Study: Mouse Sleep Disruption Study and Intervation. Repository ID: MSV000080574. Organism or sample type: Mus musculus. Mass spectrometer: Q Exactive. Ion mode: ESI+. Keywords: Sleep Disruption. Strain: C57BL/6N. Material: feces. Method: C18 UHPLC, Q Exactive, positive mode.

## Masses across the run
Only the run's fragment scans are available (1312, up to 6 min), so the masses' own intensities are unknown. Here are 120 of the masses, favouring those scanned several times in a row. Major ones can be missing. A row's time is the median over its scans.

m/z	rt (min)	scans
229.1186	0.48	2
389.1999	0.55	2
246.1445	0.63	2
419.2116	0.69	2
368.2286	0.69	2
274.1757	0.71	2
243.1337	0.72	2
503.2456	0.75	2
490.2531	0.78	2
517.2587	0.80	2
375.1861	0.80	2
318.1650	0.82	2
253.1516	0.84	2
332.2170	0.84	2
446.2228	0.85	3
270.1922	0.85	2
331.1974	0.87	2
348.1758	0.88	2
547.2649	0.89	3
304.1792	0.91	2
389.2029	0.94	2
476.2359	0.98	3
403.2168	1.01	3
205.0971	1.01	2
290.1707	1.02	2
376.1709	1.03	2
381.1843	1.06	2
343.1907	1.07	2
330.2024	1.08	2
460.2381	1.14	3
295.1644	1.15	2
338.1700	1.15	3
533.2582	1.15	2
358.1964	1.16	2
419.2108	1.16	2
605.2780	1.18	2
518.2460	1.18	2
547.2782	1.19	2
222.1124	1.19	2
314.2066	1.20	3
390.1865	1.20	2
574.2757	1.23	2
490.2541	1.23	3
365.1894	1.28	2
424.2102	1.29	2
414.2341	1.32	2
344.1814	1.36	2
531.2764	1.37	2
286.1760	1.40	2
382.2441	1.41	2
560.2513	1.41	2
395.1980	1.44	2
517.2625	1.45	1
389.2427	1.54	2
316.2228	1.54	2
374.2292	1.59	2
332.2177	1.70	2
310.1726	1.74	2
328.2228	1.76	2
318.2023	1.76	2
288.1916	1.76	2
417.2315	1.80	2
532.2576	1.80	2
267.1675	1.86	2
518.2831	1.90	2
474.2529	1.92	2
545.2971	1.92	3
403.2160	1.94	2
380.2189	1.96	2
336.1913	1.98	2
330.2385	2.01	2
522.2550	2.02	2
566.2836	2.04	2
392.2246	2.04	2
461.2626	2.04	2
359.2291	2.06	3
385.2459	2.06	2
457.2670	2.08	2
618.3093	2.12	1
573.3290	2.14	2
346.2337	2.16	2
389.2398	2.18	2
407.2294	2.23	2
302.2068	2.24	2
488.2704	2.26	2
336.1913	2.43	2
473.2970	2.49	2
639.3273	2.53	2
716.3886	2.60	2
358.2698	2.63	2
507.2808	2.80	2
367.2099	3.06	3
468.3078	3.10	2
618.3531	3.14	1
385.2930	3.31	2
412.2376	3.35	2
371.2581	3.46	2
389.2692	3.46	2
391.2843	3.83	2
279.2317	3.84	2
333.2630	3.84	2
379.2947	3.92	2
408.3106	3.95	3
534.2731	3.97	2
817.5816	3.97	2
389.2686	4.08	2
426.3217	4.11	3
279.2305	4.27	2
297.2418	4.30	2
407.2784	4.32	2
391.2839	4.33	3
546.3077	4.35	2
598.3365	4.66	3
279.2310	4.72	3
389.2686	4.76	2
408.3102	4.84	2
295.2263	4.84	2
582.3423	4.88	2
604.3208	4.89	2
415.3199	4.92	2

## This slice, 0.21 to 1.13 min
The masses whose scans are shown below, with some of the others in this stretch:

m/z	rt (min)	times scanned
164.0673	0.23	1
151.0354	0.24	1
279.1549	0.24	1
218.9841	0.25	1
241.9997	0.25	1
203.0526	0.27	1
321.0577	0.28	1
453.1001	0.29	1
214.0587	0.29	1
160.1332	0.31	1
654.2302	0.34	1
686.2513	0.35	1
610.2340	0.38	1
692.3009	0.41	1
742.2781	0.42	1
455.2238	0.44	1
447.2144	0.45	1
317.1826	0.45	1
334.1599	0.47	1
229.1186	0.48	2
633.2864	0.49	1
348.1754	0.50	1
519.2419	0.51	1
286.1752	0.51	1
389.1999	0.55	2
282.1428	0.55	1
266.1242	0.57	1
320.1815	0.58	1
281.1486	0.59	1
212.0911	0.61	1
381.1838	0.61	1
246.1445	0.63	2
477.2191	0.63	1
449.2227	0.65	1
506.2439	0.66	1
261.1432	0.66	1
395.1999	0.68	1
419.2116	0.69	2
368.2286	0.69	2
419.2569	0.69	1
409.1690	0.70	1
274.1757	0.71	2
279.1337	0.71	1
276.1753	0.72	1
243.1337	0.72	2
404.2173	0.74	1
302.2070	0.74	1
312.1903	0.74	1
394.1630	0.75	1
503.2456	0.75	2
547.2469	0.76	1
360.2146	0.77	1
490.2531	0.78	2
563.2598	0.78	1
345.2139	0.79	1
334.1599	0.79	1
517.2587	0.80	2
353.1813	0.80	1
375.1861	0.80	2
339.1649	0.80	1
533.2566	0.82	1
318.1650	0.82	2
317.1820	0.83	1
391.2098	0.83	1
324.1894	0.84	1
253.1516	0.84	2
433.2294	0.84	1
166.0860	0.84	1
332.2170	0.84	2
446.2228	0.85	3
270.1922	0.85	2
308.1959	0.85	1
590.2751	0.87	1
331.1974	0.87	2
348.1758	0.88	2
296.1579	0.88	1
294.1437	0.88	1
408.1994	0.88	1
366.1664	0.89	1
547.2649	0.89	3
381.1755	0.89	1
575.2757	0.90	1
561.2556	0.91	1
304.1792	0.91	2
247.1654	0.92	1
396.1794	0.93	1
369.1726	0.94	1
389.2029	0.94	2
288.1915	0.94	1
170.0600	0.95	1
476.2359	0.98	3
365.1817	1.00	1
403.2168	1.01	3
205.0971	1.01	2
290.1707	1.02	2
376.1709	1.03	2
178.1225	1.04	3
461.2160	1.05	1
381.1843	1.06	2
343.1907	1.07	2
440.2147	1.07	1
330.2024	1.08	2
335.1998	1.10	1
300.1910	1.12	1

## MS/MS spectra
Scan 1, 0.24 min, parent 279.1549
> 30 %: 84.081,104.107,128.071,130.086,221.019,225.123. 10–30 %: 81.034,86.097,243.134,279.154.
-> C11H23N2O6+; most likely C11H22N2O6 as [M+H]+. No structure assigned. Estimated probability 0.96. Class: Carboxylic acids and derivatives.
Peak assignments: m/z 279.154 C11H23N2O6+ precursor; m/z 243.134 C11H19N2O4+ loss of 2 H2O; m/z 225.123 C11H17N2O3+ loss of 3 H2O; m/z 130.086 C6H12NO2+ loss of C5H11NO4; m/z 128.071 C6H10NO2+ loss of C5H13NO4; m/z 104.107 C5H14NO+ loss of C6H9NO5; m/z 86.097 C5H12N+ loss of C6H11NO6; m/z 84.081 C5H10N+ loss of C6H13NO6; m/z 81.034 C5H5O+
Structure candidates for C11H22N2O6 [M+H]+, most likely first: NC(CCCCNCC(=O)C(O)C(O)CO)C(=O)O, p=40%; NC(CCCCNCC1(O)OCC(O)C1O)C(=O)O, p=23%; not listed, p=37%

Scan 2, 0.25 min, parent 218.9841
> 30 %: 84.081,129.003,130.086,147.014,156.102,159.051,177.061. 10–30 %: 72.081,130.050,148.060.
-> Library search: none. No confident formula.

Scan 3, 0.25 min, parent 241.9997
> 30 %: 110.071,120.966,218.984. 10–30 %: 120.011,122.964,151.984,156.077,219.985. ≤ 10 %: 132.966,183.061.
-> Likely inorganic or metal-containing ion. A better scan would help confirm this. Estimated probability 0.77.

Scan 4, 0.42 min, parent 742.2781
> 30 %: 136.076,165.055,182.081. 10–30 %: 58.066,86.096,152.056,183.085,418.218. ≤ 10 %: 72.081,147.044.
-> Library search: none. No confident formula. Small ions: 86.096 C5H12N+, 72.081 C4H10N+, 58.066 C3H8N+.

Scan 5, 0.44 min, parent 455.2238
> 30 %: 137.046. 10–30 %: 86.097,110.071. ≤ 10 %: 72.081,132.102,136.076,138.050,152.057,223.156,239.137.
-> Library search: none. No confident formula. Small ions: 86.097 C5H12N+, 72.081 C4H10N+.

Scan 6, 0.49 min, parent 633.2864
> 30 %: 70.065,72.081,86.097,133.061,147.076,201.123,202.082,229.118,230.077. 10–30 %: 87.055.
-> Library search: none. Ranked ion formulas (unconfirmed): C28H45N2O14+, score 0.12. Small ions: 147.076 C5H11N2O3+, 87.055 C3H7N2O+, 86.097 C5H12N+, 72.081 C4H10N+, 70.065 C4H8N+.

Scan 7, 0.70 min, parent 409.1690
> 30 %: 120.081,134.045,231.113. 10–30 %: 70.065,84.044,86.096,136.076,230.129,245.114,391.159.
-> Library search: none. Ranked ion formulas (unconfirmed): C18H25N4O7+, score 0.09. Mass differences fit H2O to 391.159. Small ions: 86.096 C5H12N+, 84.044 C4H6NO+, 70.065 C4H8N+.

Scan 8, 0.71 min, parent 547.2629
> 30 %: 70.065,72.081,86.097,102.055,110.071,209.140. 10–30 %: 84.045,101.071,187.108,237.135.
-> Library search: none. No confident formula. Small ions: 102.055 C4H8NO2+, 101.071 C4H9N2O+, 86.097 C5H12N+, 84.045 C4H6NO+, 72.081 C4H10N+, 70.065 C4H8N+.

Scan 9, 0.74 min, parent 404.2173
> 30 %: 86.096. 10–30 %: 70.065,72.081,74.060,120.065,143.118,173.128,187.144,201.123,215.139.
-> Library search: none. Ranked ion formulas (unconfirmed): C21H30N3O5+, score 0.37. Small ions: 86.096 C5H12N+, 74.060 C3H8NO+, 72.081 C4H10N+, 70.065 C4H8N+.

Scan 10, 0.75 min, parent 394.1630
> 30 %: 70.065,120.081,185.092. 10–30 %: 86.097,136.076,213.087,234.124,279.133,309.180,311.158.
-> [M+H]+ of C18H23N3O7; a weak lead is Asp-Pro-Tyr, NC(CC(=O)O)C(=O)N1CCCC1C(=O)NC(Cc1ccc(O)cc1)C(=O)O or something close to it. Estimated probability 0.52.
Peak assignments: m/z 311.158 C15H23N2O5+ loss of C3HNO2; m/z 279.133 C14H19N2O4+ loss of C4H5NO3; m/z 234.124 C12H16N3O2+ loss of C6H8O5; m/z 213.087 C9H13N2O4+ loss of C9H11NO3; m/z 185.092 C8H13N2O3+; m/z 136.076 C8H10NO+; m/z 86.097 C5H12N+; m/z 70.065 C4H8N+
Structure candidates for C18H23N3O7 [M+H]+, most likely first: Asp-Pro-Tyr, NC(CC(=O)O)C(=O)N1CCCC1C(=O)NC(Cc1ccc(O)cc1)C(=O)O, p=38%; Asp-Tyr-Pro, NC(CC(=O)O)C(=O)NC(Cc1ccc(O)cc1)C(=O)N1CCCC1C(=O)O, p=3%; not listed, p=59%

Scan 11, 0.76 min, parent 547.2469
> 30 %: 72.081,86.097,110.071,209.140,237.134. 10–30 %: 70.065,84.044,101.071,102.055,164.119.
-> C25H35N6O8+; most likely C25H34N6O8 as [M+H]+. No structure assigned. Estimated probability 0.85. Class: Polypeptides.
Peak assignments: m/z 164.119 C9H14N3+; m/z 110.071 C5H8N3+; m/z 102.055 C4H8NO2+; m/z 101.071 C4H9N2O+; m/z 86.097 C5H12N+; m/z 84.044 C4H6NO+; m/z 72.081 C4H10N+; m/z 70.065 C4H8N+
Structure candidates for C25H34N6O8 [M+H]+, most likely first: CC(C)C(NC(=O)C(N)Cc1cnc[nH]1)C(=O)NC(CCC(=O)O)C(=O)NC(Cc1ccc(O)cc1)C(=O)O (in silico), p=15%; CC(C)C(NC(=O)C(N)Cc1cnc[nH]1)C(=O)NC(Cc1ccc(O)cc1)C(=O)NC(CCC(=O)O)C(=O)O (in silico), p=3%; not listed, p=82%

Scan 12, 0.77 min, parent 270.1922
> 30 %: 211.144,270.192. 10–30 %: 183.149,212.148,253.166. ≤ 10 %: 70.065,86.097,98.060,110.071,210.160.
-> [M+H]+ of C12H23N5O2; a weak lead is cyclo(L-Leu-Arg), CC(C)CC1NC(=O)C(CCCNC(=N)N)NC1=O or something close to it. Estimated probability 0.51. Class: Carboxylic acids and derivatives.
Peak assignments: m/z 270.192 C12H24N5O2+ precursor; m/z 253.166 C12H21N4O2+ loss of NH3; m/z 211.144 C11H19N2O2+ loss of CH5N3; m/z 210.160 C11H20N3O+ loss of CH4N2O; m/z 183.149 C10H19N2O+ loss of C2H5N3O; m/z 110.071 C5H8N3+ loss of C7H16N2O2; m/z 98.060 C5H8NO+ loss of C7H16N4O; m/z 86.097 C5H12N+ loss of C7H12N4O2; m/z 70.065 C4H8N+
Structure candidates for C12H23N5O2 [M+H]+, most likely first: cyclo(L-Leu-Arg), CC(C)CC1NC(=O)C(CCCNC(=N)N)NC1=O, p=36%; CCC(C)C1NC(=O)C(CCCNC(=N)N)NC1=O (in silico), p=8%; not listed, p=56%

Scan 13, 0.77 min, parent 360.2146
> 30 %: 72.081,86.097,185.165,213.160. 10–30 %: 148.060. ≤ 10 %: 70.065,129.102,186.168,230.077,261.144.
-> [M+H]+ of C16H29N3O6; a weak lead is Leu-Val-Glu, CC(C)CC(N)C(=O)NC(C(=O)NC(CCC(=O)O)C(=O)O)C(C)C or something close to it. Estimated probability 0.50. Class: Polypeptides.
Peak assignments: m/z 261.144 C11H21N2O5+ loss of C5H9NO; m/z 230.077 C8H12N3O5+ loss of C8H18O; m/z 213.160 C11H21N2O2+ loss of C5H9NO4; m/z 185.165 C10H21N2O+ loss of C6H9NO5; m/z 148.060 C5H10NO4+; m/z 129.102 C6H13N2O+; m/z 86.097 C5H12N+; m/z 72.081 C4H10N+; m/z 70.065 C4H8N+
Structure candidates for C16H29N3O6 [M+H]+, most likely first: Leu-Val-Glu, CC(C)CC(N)C(=O)NC(C(=O)NC(CCC(=O)O)C(=O)O)C(C)C, p=8%; Val-Leu-Glu, CC(C)CC(NC(=O)C(N)C(C)C)C(=O)NC(CCC(=O)O)C(=O)O, p=6%; not listed, p=86%

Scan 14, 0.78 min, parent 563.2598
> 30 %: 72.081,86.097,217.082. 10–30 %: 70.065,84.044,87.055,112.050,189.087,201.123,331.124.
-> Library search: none. Ranked ion formulas (unconfirmed): C28H39N2O10+, score 0.10. Small ions: 112.050 C4H6N3O+, 87.055 C3H7N2O+, 86.097 C5H12N+, 84.044 C4H6NO+, 72.081 C4H10N+, 70.065 C4H8N+.

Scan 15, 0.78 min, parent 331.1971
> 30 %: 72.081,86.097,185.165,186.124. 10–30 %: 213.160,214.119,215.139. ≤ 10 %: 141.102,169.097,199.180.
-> [M+H]+ of C14H26N4O5; a weak lead is Asn-Val-Val, CC(C)C(NC(=O)C(NC(=O)C(N)CC(N)=O)C(C)C)C(=O)O or something close to it. Estimated probability 0.52. Class: Polypeptides.
Peak assignments: m/z 215.139 C10H19N2O3+ loss of C4H8N2O2; m/z 214.119 C9H16N3O3+ loss of C5H11NO2; m/z 213.160 C11H21N2O2+ loss of C3H6N2O3; m/z 199.180 C11H23N2O+ loss of C3H4N2O4; m/z 186.124 C8H16N3O2+ loss of C6H11NO3; m/z 185.165 C10H21N2O+ loss of C4H6N2O4; m/z 169.097 C8H13N2O2+ loss of C6H14N2O3; m/z 141.102 C7H13N2O+ loss of C7H14N2O4; m/z 86.097 C5H12N+; m/z 72.081 C4H10N+
Structure candidates for C14H26N4O5 [M+H]+, most likely first: Asn-Val-Val, CC(C)C(NC(=O)C(NC(=O)C(N)CC(N)=O)C(C)C)C(=O)O, p=37%; not listed, p=63%

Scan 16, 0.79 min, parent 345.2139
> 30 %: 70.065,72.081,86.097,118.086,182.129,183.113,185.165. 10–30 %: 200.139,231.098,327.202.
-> [M+H]+ of C15H28N4O5; a weak lead is Gln-Val-Val, CC(C)C(NC(=O)C(NC(=O)C(N)CCC(N)=O)C(C)C)C(=O)O or something close to it. Estimated probability 0.51.
Peak assignments: m/z 327.202 C15H27N4O4+ loss of H2O; m/z 231.098 C9H15N2O5+ loss of C6H14N2; m/z 200.139 C9H18N3O2+ loss of C6H11NO3; m/z 185.165 C10H21N2O+ loss of C5H8N2O4; m/z 183.113 C9H15N2O2+ loss of C6H14N2O3; m/z 182.129 C9H16N3O+ loss of C6H13NO4; m/z 118.086 C5H12NO2+; m/z 86.097 C5H12N+; m/z 72.081 C4H10N+; m/z 70.065 C4H8N+
Structure candidates for C15H28N4O5 [M+H]+, most likely first: Gln-Val-Val, CC(C)C(NC(=O)C(NC(=O)C(N)CCC(N)=O)C(C)C)C(=O)O, p=39%; not listed, p=61%

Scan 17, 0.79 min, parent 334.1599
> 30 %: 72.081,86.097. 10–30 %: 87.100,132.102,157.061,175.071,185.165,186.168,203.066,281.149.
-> C13H24N3O7+; most likely C13H23N3O7 as [M+H]+. No structure assigned. A better scan would help confirm this. Estimated probability 0.91.
Peak assignments: m/z 203.066 C7H11N2O5+ loss of C6H13NO2; m/z 185.165 C10H21N2O+ loss of C3H3NO6; m/z 175.071 C6H11N2O4+ loss of C7H13NO3; m/z 157.061 C6H9N2O3+ loss of C7H15NO4; m/z 132.102 C6H14NO2+; m/z 86.097 C5H12N+; m/z 72.081 C4H10N+

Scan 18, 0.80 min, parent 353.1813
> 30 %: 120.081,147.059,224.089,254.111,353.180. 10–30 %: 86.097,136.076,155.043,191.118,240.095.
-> Comes out with scan 15, and together they fit one molecule, C14H26N4O5, as [M+H]+ there and [M+Na]+ here. So this ion is probably C14H26N4NaO5+.
Peak assignments: m/z 353.180 C14H26N4NaO5+ precursor; m/z 254.111 C9H17N3NaO4+ loss of C5H9NO; m/z 240.095 C8H15N3NaO4+ loss of C6H11NO; m/z 224.089 C9H15NNaO4+ loss of C5H11N3O; m/z 191.118 C11H15N2O+; m/z 155.043 C4H8N2NaO3+ loss of C10H18N2O2; m/z 136.076 C8H10NO+; m/z 86.097 C5H12N+

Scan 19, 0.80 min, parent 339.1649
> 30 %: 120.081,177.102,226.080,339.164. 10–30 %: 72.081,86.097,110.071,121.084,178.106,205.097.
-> C13H24N4NaO5+; most likely C13H24N4O5 as [M+Na]+. No structure assigned. Estimated probability 0.73.
Peak assignments: m/z 339.164 C13H24N4NaO5+ precursor; m/z 226.080 C7H13N3NaO4+ loss of C6H11NO; m/z 205.097 C11H13N2O2+; m/z 177.102 C10H13N2O+; m/z 110.071 C5H8N3+; m/z 86.097 C5H12N+; m/z 72.081 C4H10N+

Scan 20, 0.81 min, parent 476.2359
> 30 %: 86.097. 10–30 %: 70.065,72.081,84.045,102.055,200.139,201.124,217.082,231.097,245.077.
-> C19H34N5O9+; most likely C19H33N5O9 as [M+H]+. No structure assigned. A better scan would help confirm this. Estimated probability 0.79.
Peak assignments: m/z 245.077 C9H13N2O6+; m/z 231.097 C9H15N2O5+; m/z 217.082 C8H13N2O5+; m/z 201.124 C9H17N2O3+; m/z 200.139 C9H18N3O2+; m/z 102.055 C4H8NO2+; m/z 86.097 C5H12N+; m/z 84.045 C4H6NO+; m/z 72.081 C4H10N+; m/z 70.065 C4H8N+

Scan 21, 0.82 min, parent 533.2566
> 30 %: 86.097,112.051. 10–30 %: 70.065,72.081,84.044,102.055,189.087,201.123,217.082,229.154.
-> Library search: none. No confident formula. Small ions: 102.055 C4H8NO2+, 86.097 C5H12N+, 84.044 C4H6NO+, 72.081 C4H10N+, 70.065 C4H8N+.

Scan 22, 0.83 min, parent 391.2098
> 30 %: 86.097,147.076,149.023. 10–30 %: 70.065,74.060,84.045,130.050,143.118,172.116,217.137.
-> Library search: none. No confident formula. Small ions: 147.076 C5H11N2O3+, 130.050 C5H8NO3+, 86.097 C5H12N+, 84.045 C4H6NO+, 74.060 C3H8NO+, 70.065 C4H8N+.

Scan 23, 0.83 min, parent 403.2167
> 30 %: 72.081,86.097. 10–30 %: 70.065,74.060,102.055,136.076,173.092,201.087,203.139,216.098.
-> C17H31N4O7+; most likely C17H30N4O7 as [M+H]+. No structure assigned. Estimated probability 0.72.
Peak assignments: m/z 216.098 C8H14N3O4+ loss of C9H17NO3; m/z 203.139 C9H19N2O3+; m/z 201.087 C8H13N2O4+; m/z 173.092 C7H13N2O3+; m/z 136.076 C8H10NO+; m/z 102.055 C4H8NO2+; m/z 86.097 C5H12N+; m/z 74.060 C3H8NO+; m/z 72.081 C4H10N+; m/z 70.065 C4H8N+

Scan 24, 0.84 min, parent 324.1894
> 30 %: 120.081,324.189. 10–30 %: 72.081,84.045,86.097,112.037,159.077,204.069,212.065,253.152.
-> Best ion formula, uncertain: C14H27N3NaO4+. Estimated probability 0.57.
Peak assignments: m/z 324.189 C14H27N3NaO4+ precursor; m/z 253.152 C11H22N2NaO3+ loss of C3H5NO; m/z 212.065 C6H11N3NaO4+ loss of C8H16; m/z 159.077 C6H11N2O3+ loss of C8H16NNaO; m/z 112.037 C3H7NNaO2+; m/z 86.097 C5H12N+; m/z 84.045 C4H6NO+; m/z 72.081 C4H10N+

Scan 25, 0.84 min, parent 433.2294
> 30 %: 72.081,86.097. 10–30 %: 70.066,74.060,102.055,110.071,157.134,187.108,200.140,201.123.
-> C18H33N4O8+; most likely C18H32N4O8 as [M+H]+. No structure assigned. Estimated probability 0.76.
Peak assignments: m/z 201.123 C9H17N2O3+; m/z 200.140 C9H18N3O2+; m/z 187.108 C8H15N2O3+; m/z 157.134 C8H17N2O+; m/z 110.071 C5H8N3+; m/z 102.055 C4H8NO2+; m/z 86.097 C5H12N+; m/z 74.060 C3H8NO+; m/z 72.081 C4H10N+; m/z 70.066 C4H8N+

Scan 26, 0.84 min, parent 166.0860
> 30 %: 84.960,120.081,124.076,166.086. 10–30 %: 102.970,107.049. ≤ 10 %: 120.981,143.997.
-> Ion formula C9H12NO2+; adduct and structure open. May be an in-source fragment.

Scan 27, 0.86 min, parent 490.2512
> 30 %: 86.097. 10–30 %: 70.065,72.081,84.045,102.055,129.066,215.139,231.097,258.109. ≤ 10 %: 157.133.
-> Ion formula C20H36N5O9+; adduct and structure open. A better scan would help confirm this. Estimated probability 0.94.
Peak assignments: m/z 258.109 C10H16N3O5+; m/z 231.097 C9H15N2O5+; m/z 215.139 C10H19N2O3+; m/z 157.133 C8H17N2O+; m/z 129.066 C5H9N2O2+; m/z 102.055 C4H8NO2+; m/z 86.097 C5H12N+; m/z 84.045 C4H6NO+; m/z 72.081 C4H10N+; m/z 70.065 C4H8N+

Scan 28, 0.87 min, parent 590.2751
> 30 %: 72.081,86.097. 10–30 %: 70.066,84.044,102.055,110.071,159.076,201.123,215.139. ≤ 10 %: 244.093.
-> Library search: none. No confident formula. Small ions: 159.076 C6H11N2O3+, 102.055 C4H8NO2+, 86.097 C5H12N+, 84.044 C4H6NO+, 72.081 C4H10N+, 70.066 C4H8N+.

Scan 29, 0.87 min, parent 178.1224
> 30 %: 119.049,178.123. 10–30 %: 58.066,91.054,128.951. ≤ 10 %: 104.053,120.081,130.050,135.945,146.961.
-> Likely trimethyl(phenacyl)azanium, C[N+](C)(C)CC(=O)c1ccccc1 (C11H16NO, [M]+). Estimated probability 0.73.
Peak assignments: m/z 178.123 C11H16NO+ precursor; m/z 119.049 C8H7O+ from *CC(=O)c1ccccc1; m/z 91.054 C7H7+ loss of C4H9NO; m/z 58.066 C3H8N+ dimethyliminium
Structure candidates for C11H16NO [M]+, most likely first: trimethyl(phenacyl)azanium, C[N+](C)(C)CC(=O)c1ccccc1, p=73%; not listed, p=27%

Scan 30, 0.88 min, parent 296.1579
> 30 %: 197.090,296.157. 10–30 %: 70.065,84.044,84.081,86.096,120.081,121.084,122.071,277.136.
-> [M+Na]+ of C12H23N3O4; a weak lead is Gly-Val-Val, CC(C)C(NC(=O)C(NC(=O)CN)C(C)C)C(=O)O or something close to it. This ion alone may not settle the call. Estimated probability 0.56.
Peak assignments: m/z 296.157 C12H23N3NaO4+ precursor; m/z 197.090 C7H14N2NaO3+ loss of C5H9NO; m/z 122.071 C6H8N3+; m/z 86.096 C5H12N+; m/z 84.081 C5H10N+; m/z 84.044 C4H6NO+; m/z 70.065 C4H8N+

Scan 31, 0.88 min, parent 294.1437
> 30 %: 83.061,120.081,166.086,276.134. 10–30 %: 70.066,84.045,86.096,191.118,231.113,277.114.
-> [M+H]+ of C14H19N3O4; a weak lead is Gln-Phe, NC(=O)CCC(N)C(=O)NC(Cc1ccccc1)C(=O)O or something close to it. Estimated probability 0.67. Class: Carboxylic acids and derivatives.
Peak assignments: m/z 276.134 C14H18N3O3+ loss of H2O; m/z 231.113 C13H15N2O2+ loss of CH5NO2; m/z 191.118 C11H15N2O+ loss of C3H5NO3; m/z 166.086 C9H12NO2+ loss of C5H8N2O2; m/z 86.096 C5H12N+; m/z 84.045 C4H6NO+; m/z 83.061 C4H7N2+; m/z 70.066 C4H8N+

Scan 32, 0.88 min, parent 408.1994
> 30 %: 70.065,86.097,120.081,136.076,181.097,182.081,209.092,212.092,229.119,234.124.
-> Best ion formula, uncertain: C16H30N3O9+. Estimated probability 0.52.
Peak assignments: m/z 234.124 C14H18O3+•; m/z 229.119 C10H17N2O4+ loss of C6H13NO5; m/z 212.092 C10H14NO4+ loss of C6H16N2O5; m/z 209.092 C10H13N2O3+; m/z 182.081 C9H12NO3+; m/z 181.097 C9H13N2O2+; m/z 136.076 C8H10NO+; m/z 86.097 C5H12N+; m/z 70.065 C4H8N+

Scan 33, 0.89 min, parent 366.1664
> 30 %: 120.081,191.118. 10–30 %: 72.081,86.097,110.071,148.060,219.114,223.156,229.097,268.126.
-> [M+H]+ of C17H23N3O6; a weak lead is Ala-Phe-Glu, CC(N)C(=O)NC(Cc1ccccc1)C(=O)NC(CCC(=O)O)C(=O)O or something close to it. Estimated probability 0.51.
Peak assignments: m/z 229.097 C13H13N2O2+ loss of C4H11NO4; m/z 223.156 C13H21NO2+•; m/z 191.118 C11H15N2O+ loss of C6H9NO5; m/z 148.060 C5H10NO4+; m/z 110.071 C5H8N3+; m/z 86.097 C5H12N+; m/z 72.081 C4H10N+
Structure candidates for C17H23N3O6 [M+H]+, most likely first: Ala-Phe-Glu, CC(N)C(=O)NC(Cc1ccccc1)C(=O)NC(CCC(=O)O)C(=O)O, p=9%; Phe-Ala-Glu, CC(NC(=O)C(N)Cc1ccccc1)C(=O)NC(CCC(=O)O)C(=O)O, p=8%; not listed, p=83%

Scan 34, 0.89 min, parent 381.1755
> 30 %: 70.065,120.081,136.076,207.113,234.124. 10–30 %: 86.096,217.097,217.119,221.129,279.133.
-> Best ion formula, uncertain: C17H25N4O6+. Estimated probability 0.56.
Peak assignments: m/z 279.133 C14H19N2O4+ loss of C3H6N2O2; m/z 234.124 C12H16N3O2+ loss of C5H9NO4; m/z 221.129 C12H17N2O2+ loss of C5H8N2O4; m/z 217.119 C9H17N2O4+ loss of C8H8N2O2; m/z 217.097 C12H13N2O2+ loss of C5H12N2O4; m/z 207.113 C11H15N2O2+ loss of C6H10N2O4; m/z 136.076 C8H10NO+; m/z 86.096 C5H12N+; m/z 70.065 C4H8N+
Structure candidates for C17H24N4O6 [M+H]+, most likely first: Asn-Phe-Thr, CC(O)C(NC(=O)C(Cc1ccccc1)NC(=O)C(N)CC(N)=O)C(=O)O, p=14%; not listed, p=86%

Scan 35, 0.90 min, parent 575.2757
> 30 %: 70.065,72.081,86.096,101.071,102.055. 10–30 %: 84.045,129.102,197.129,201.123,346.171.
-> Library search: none. No confident formula. Small ions: 102.055 C4H8NO2+, 101.071 C4H9N2O+, 86.096 C5H12N+, 84.045 C4H6NO+, 72.081 C4H10N+, 70.065 C4H8N+.

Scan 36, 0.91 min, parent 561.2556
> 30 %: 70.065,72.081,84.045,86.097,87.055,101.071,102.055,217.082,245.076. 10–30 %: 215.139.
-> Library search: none. No confident formula. Small ions: 102.055 C4H8NO2+, 101.071 C4H9N2O+, 87.055 C3H7N2O+, 86.097 C5H12N+, 84.045 C4H6NO+, 72.081 C4H10N+, 70.065 C4H8N+.

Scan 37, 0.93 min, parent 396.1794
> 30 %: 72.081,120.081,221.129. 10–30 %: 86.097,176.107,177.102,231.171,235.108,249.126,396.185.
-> Best ion formula, uncertain: C15H30N3O7S+. This ion alone may not settle the call. Estimated probability 0.53.
Peak assignments: m/z 249.126 C10H21N2O3S+ loss of C5H9NO4; m/z 235.108 C12H15N2O3+; m/z 231.171 C11H23N2O3+ loss of C4H7NO4S; m/z 221.129 C12H17N2O2+; m/z 177.102 C10H13N2O+; m/z 176.107 C11H14NO+; m/z 86.097 C5H12N+; m/z 72.081 C4H10N+

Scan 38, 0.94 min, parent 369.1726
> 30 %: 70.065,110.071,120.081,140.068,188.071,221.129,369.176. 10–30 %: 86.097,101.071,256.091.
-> Best ion formula, uncertain: C14H26N4NaO6+. This ion alone may not settle the call. Estimated probability 0.62.
Peak assignments: m/z 369.176 C14H26N4NaO6+ precursor; m/z 256.091 C8H15N3NaO5+ loss of C6H11NO; m/z 221.129 C12H17N2O2+; m/z 188.071 C11H10NO2+; m/z 140.068 C5H11NNaO2+; m/z 110.071 C5H8N3+; m/z 101.071 C4H9N2O+; m/z 86.097 C5H12N+; m/z 70.065 C4H8N+

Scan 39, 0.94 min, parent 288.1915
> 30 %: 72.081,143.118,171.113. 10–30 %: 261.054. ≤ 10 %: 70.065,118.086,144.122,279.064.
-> [M+H]+ of C13H25N3O4; a weak lead is Ala-Val-Val, CC(N)C(=O)NC(C(=O)NC(C(=O)O)C(C)C)C(C)C or something close to it. Estimated probability 0.62.
Peak assignments: m/z 171.113 C8H15N2O2+ loss of C5H11NO2; m/z 143.118 C7H15N2O+ loss of C6H11NO3; m/z 118.086 C5H12NO2+ loss of C8H14N2O2; m/z 72.081 C4H10N+; m/z 70.065 C4H8N+

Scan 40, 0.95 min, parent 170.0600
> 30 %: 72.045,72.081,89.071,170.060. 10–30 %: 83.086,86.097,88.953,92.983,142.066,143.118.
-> Best ion formula, uncertain: C11H8NO+. May be an in-source fragment. Some main peaks are unassigned, so the spectrum may be mixed.

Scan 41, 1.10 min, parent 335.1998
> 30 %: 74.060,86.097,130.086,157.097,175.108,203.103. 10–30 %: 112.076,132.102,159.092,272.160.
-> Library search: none. Ranked ion formulas (unconfirmed): C15H31N2O4S+, score 0.31. Small ions: 159.092 C10H11N2+, 86.097 C5H12N+, 74.060 C3H8NO+.

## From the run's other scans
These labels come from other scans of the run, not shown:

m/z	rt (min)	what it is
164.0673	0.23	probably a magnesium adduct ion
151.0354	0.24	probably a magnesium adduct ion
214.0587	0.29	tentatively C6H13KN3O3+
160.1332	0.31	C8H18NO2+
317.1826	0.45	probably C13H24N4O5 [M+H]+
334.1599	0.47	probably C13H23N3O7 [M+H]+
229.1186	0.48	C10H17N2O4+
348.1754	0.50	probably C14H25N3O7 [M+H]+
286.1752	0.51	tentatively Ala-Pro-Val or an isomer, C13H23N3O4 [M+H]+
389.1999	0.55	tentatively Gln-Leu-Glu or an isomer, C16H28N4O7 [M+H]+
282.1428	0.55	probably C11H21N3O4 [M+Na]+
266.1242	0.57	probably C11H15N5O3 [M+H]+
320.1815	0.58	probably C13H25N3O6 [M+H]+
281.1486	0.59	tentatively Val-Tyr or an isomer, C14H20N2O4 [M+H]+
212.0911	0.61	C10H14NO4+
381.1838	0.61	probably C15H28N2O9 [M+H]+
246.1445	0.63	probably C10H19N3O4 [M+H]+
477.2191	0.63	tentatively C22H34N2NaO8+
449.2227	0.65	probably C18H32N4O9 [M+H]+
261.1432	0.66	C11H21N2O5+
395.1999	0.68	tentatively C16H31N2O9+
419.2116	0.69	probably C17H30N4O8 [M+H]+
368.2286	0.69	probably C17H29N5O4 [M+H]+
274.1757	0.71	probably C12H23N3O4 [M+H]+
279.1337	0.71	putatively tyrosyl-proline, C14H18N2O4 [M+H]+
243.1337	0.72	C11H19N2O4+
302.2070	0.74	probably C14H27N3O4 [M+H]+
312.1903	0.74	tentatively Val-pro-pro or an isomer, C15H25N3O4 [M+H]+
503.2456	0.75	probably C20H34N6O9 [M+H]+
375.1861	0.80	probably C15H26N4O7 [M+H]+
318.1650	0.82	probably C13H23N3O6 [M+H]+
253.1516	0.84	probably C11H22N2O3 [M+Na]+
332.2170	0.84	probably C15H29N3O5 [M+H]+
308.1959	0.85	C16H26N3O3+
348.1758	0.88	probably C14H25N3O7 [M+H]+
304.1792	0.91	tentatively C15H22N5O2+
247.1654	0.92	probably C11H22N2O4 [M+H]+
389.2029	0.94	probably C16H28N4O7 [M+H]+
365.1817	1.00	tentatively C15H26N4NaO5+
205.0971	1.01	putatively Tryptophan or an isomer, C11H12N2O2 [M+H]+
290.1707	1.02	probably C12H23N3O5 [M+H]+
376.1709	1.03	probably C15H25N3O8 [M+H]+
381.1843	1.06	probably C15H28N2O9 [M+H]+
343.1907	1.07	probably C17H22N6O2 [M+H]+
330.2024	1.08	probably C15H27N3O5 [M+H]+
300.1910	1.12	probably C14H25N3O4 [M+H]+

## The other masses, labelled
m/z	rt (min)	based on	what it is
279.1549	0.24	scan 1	probably C11H22N2O6 [M+H]+
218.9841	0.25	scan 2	unassigned
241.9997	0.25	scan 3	probably an inorganic or metal-containing ion
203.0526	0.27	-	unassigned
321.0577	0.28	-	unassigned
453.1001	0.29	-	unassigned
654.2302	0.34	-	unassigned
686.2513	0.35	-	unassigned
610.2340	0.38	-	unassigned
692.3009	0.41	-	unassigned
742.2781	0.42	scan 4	unassigned
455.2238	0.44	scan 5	unassigned
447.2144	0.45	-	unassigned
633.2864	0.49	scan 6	unassigned
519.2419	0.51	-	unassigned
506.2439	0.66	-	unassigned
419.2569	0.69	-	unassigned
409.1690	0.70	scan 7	unassigned
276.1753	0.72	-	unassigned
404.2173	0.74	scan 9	unassigned
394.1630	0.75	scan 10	tentatively Asp-Pro-Tyr or an isomer, C18H23N3O7 [M+H]+
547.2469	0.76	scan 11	probably C25H34N6O8 [M+H]+
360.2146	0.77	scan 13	tentatively Leu-Val-Glu or an isomer, C16H29N3O6 [M+H]+
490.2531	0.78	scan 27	probably C20H36N5O9+
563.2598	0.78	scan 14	unassigned
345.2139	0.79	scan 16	tentatively Gln-Val-Val or an isomer, C15H28N4O5 [M+H]+
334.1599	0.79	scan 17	probably C13H23N3O7 [M+H]+
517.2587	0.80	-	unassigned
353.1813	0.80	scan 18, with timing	probably [M+Na]+ of the molecule that gives 331.1974 (tentatively Asn-Val-Val or an isomer)
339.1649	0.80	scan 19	probably C13H24N4O5 [M+Na]+
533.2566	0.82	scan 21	unassigned
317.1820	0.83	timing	probably [M+H]+ of the molecule that gives 339.1649 (C13H24N4O5)
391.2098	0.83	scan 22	unassigned
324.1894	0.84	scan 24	tentatively C14H27N3NaO4+
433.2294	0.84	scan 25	probably C18H32N4O8 [M+H]+
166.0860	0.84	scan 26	probably C9H12NO2+
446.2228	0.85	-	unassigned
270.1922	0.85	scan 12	tentatively cyclo(L-Leu-Arg) or an isomer, C12H23N5O2 [M+H]+
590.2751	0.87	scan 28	unassigned
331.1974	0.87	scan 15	tentatively Asn-Val-Val or an isomer, C14H26N4O5 [M+H]+
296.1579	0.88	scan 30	tentatively Gly-Val-Val or an isomer, C12H23N3O4 [M+Na]+
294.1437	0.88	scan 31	tentatively Gln-Phe or an isomer, C14H19N3O4 [M+H]+
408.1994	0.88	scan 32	tentatively C16H30N3O9+
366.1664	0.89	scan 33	tentatively Ala-Phe-Glu or an isomer, C17H23N3O6 [M+H]+
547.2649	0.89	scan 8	unassigned
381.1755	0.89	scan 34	tentatively C17H25N4O6+
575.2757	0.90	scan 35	unassigned
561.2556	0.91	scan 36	unassigned
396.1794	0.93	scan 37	tentatively C15H30N3O7S+
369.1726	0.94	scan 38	tentatively C14H26N4NaO6+
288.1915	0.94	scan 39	tentatively Ala-Val-Val or an isomer, C13H25N3O4 [M+H]+
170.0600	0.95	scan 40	tentatively C11H8NO+ (the spectrum may be mixed)
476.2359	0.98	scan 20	probably C19H33N5O9 [M+H]+
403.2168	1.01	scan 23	probably C17H30N4O7 [M+H]+
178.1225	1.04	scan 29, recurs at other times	likely trimethyl(phenacyl)azanium, C11H16NO [M]+ (perhaps background, or a peak's tail)
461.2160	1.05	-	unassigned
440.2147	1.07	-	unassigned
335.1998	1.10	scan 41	unassigned

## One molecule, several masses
- At 0.80 min, 2 masses probably come from one molecule, C13H24N4O5: 339.1649 [M+Na]+ and 317.1820 [M+H]+.
- At 0.87 min, 2 masses probably come from one molecule, tentatively Asn-Val-Val or an isomer (C14H26N4O5): 331.1974 [M+H]+ and 353.1813 [M+Na]+.